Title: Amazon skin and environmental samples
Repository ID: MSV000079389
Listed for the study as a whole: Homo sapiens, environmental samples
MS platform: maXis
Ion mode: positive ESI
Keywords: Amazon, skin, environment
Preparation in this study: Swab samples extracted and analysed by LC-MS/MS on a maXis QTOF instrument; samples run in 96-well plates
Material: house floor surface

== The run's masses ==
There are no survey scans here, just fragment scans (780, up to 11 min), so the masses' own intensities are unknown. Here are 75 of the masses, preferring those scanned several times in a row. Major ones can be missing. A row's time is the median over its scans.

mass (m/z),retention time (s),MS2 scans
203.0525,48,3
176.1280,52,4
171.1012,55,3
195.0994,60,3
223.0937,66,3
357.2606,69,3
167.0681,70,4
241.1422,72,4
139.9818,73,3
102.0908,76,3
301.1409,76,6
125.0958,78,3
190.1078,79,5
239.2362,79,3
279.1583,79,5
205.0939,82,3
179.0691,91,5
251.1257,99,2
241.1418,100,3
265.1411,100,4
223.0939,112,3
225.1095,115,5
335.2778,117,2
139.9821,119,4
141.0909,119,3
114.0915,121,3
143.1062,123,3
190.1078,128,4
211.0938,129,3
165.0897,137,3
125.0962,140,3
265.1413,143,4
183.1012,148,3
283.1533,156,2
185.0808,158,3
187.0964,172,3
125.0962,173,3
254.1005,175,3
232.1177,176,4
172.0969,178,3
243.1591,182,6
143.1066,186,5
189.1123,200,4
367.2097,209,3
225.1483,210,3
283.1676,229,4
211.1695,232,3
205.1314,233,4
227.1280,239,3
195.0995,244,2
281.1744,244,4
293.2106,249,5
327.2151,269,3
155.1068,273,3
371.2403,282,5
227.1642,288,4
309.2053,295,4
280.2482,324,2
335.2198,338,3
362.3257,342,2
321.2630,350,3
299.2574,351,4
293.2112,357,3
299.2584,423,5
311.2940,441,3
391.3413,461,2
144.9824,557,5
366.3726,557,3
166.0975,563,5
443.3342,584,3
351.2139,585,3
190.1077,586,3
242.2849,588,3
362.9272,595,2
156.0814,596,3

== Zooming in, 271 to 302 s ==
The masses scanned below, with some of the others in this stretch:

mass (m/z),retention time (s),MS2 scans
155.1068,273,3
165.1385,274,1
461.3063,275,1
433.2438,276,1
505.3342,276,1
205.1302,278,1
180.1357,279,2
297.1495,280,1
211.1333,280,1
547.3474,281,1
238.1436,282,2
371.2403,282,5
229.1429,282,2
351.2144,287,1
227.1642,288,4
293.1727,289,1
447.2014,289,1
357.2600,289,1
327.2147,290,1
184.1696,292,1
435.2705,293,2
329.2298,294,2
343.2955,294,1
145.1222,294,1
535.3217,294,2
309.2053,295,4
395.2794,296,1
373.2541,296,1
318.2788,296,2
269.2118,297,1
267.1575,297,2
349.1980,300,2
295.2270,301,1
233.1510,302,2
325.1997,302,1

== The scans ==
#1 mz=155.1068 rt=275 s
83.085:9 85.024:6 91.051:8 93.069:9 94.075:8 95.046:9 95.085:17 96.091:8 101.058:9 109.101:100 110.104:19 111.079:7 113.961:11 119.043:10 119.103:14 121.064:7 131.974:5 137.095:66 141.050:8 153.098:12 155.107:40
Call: Composition C9H15O2+; not identified further. A better scan would help confirm this.
Peak assignments:
  83.085 C6H11+
  95.085 C7H11+
  109.101 C8H13+
  121.064 C8H9O+
  137.095 C9H13O+
  155.107 C9H15O2+ precursor
Structure candidates for C9H14O2 [M+H]+, most likely first:
  Octahydrocoumarin, trans-(-)-, O=C1CCC2CCCCC2O1 0.16
  (2-Hydroxymethyl-cyclohexyl)-acetic acid lactone, O=C1CC2CCCCC2CO1 0.04
  other 0.80

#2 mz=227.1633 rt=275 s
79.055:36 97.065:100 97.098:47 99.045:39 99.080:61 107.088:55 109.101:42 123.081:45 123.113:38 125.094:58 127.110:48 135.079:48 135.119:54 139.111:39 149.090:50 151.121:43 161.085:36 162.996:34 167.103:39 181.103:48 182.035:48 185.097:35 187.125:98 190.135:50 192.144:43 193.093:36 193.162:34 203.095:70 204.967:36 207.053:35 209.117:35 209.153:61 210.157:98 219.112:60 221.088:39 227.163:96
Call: Composition C13H23O3+; not identified further. A better scan would help confirm this. Much of the strong signal is not assigned to this ion.

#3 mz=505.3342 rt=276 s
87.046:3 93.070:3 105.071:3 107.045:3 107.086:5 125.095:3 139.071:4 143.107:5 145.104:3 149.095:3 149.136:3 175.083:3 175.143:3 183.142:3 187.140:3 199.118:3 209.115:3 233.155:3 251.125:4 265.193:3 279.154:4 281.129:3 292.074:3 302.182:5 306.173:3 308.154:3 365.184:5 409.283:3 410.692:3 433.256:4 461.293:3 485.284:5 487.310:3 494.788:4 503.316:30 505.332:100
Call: By mass alone: 107.086 C8H11+, 93.070 C7H9+.

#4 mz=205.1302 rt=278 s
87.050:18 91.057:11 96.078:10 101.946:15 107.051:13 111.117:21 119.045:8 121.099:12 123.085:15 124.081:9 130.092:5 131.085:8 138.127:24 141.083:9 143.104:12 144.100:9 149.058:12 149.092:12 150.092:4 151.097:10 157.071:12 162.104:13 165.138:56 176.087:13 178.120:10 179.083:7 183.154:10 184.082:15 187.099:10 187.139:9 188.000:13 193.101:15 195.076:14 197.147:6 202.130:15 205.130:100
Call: Tentative composition C10H18N2NaO+. This ion alone may not settle the call.

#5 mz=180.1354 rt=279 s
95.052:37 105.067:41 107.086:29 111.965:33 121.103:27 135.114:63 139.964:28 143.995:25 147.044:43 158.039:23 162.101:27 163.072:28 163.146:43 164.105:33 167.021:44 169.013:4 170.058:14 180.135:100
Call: Tentative composition C9H19NNaO+. This ion alone may not settle the call.

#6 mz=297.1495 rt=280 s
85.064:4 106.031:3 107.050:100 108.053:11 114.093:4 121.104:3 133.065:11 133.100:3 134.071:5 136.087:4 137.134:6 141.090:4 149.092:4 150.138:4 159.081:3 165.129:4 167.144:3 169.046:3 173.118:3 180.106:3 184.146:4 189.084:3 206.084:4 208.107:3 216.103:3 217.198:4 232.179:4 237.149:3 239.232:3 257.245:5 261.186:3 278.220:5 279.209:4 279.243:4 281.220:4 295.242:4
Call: Ion C19H21O3+, likely [M+H]+ of C19H20O3; structure open.
Peak assignments:
  107.050 C7H7O+
  133.065 C9H9O+
Structure candidates for C19H20O3 [M+H]+, most likely first:
  Platyphyllenone, O=C(C=CCCc1ccc(O)cc1)CCc1ccc(O)cc1 0.13
  other 0.87

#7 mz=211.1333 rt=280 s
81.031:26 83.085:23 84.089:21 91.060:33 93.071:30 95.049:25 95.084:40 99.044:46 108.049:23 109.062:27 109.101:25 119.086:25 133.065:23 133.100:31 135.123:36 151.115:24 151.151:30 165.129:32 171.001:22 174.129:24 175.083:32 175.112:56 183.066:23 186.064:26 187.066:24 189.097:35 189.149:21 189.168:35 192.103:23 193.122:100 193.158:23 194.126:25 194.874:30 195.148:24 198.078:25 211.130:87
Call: Mass differences fit H2O to 193.122, 2 H2O to 175.112. Ranked ion formulas (unconfirmed): C12H19O3+, score 0.65. If right, neutral C12H18O3, [M+H]+. If C12H19O3+: fragments: 193.122 C12H17O2+, 175.112 C12H15O+, 133.065 C9H9O+, 119.086 C9H11+, 109.101 C8H13+, 99.044 C5H7O2+, 95.049 C6H7O+, 93.071 C7H9+, 83.085 C6H11+.

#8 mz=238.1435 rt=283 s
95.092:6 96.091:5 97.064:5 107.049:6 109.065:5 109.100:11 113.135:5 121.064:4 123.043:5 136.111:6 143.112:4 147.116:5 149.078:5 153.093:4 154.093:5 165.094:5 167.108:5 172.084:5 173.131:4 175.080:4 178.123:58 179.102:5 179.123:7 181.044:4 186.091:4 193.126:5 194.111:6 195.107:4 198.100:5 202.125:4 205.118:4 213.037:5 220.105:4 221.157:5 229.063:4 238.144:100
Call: Ion C13H20NO3+, likely [M+H]+ of C13H19NO3; structure open.
Peak assignments:
  97.064 C6H9O+
  107.049 C7H7O+
  109.065 C7H9O+
  121.064 C8H9O+
  136.111 C9H14N+
  178.123 C11H16NO+
  186.091 C12H12NO+
  238.144 C13H20NO3+ precursor

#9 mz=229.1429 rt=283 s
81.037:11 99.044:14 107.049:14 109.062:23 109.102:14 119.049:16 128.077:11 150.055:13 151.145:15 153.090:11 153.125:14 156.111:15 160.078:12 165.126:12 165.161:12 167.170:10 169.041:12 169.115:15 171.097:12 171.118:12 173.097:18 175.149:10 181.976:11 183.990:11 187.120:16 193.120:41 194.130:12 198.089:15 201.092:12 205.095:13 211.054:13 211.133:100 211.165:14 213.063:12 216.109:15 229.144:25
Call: Tentative composition C12H21O4+.

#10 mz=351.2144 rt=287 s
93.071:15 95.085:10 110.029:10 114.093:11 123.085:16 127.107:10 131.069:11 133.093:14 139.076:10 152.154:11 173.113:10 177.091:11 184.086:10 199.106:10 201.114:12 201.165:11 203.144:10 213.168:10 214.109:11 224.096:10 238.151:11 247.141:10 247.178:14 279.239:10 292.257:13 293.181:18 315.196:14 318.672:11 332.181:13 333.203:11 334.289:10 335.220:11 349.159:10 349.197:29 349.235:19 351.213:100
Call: Tentative composition C18H32NaO5+. This ion alone may not settle the call.

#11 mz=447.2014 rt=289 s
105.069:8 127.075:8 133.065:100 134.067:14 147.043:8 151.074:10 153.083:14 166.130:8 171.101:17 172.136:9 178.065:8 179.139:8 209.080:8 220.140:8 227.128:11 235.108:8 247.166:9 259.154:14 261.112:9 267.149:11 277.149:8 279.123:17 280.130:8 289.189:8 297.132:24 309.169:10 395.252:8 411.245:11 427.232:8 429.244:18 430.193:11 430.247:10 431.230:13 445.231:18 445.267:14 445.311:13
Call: Tentative composition C24H31O8+.
Peak assignments:
  105.069 C8H9+
  127.075 C7H11O2+
  133.065 C9H9O+
  147.043 C9H7O2+
  171.101 C9H15O3+
  209.080 C11H13O4+
  227.128 C12H19O4+
  259.154 C13H23O5+
  261.112 C15H17O4+
  279.123 C15H19O5+
  297.132 C15H21O6+
  309.169 C17H25O5+

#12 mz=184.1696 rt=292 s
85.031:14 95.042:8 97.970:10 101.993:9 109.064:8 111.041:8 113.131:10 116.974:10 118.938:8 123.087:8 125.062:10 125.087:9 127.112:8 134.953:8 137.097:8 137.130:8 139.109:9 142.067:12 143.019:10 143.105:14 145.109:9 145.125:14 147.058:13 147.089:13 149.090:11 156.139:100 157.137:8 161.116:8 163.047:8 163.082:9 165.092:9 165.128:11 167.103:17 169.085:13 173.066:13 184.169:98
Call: Ion C11H22NO+, likely [M+H]+ of C11H21NO; structure open.

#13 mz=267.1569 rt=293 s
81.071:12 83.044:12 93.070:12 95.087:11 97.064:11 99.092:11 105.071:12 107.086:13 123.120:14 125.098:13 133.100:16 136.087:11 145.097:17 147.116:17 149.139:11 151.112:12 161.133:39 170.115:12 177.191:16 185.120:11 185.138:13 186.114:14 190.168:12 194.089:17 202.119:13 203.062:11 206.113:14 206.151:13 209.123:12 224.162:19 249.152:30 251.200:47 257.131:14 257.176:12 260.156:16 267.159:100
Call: Tentative composition C13H24NaO4+. A better scan would help confirm this. Much of the strong signal is not assigned to this ion.

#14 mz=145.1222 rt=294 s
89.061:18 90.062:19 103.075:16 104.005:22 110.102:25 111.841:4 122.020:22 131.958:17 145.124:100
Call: Ion C8H17O2+, likely [M+H]+ of C8H16O2; structure open.

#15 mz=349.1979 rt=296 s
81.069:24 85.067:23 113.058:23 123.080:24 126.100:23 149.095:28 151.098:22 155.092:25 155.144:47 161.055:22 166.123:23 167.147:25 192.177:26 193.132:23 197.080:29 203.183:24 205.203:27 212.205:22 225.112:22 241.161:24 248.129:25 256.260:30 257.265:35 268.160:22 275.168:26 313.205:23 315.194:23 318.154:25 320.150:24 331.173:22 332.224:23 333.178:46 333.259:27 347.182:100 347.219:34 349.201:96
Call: Tentative composition C18H30NaO5+. This ion alone may not settle the call.

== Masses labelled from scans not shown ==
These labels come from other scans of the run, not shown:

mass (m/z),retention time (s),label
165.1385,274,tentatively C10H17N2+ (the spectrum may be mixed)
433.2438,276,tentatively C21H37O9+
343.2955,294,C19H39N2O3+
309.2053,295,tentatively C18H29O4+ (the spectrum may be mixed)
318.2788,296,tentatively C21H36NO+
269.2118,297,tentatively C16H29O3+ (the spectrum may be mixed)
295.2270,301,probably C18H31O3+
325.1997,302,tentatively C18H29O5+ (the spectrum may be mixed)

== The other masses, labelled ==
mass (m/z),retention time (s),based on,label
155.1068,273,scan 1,probably C9H15O2+
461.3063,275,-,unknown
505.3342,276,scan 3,unknown
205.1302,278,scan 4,tentatively C10H18N2NaO+
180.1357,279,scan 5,tentatively C9H19NNaO+
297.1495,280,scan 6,probably C19H20O3 [M+H]+
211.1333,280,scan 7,unknown
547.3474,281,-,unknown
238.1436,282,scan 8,probably C13H19NO3 [M+H]+
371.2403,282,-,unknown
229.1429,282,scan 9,tentatively C12H21O4+
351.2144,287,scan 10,tentatively C18H32NaO5+
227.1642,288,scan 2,probably C13H23O3+ (the spectrum may be mixed)
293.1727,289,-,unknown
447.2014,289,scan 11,tentatively C24H31O8+
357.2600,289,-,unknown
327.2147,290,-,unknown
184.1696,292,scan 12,probably C11H21NO [M+H]+
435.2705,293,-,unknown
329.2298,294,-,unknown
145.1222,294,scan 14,probably C8H16O2 [M+H]+
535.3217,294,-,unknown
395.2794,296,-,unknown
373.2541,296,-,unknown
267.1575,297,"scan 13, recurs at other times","tentatively C13H24NaO4+ (the spectrum may be mixed) (perhaps background, or a peak's tail)"
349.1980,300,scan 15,tentatively C18H30NaO5+
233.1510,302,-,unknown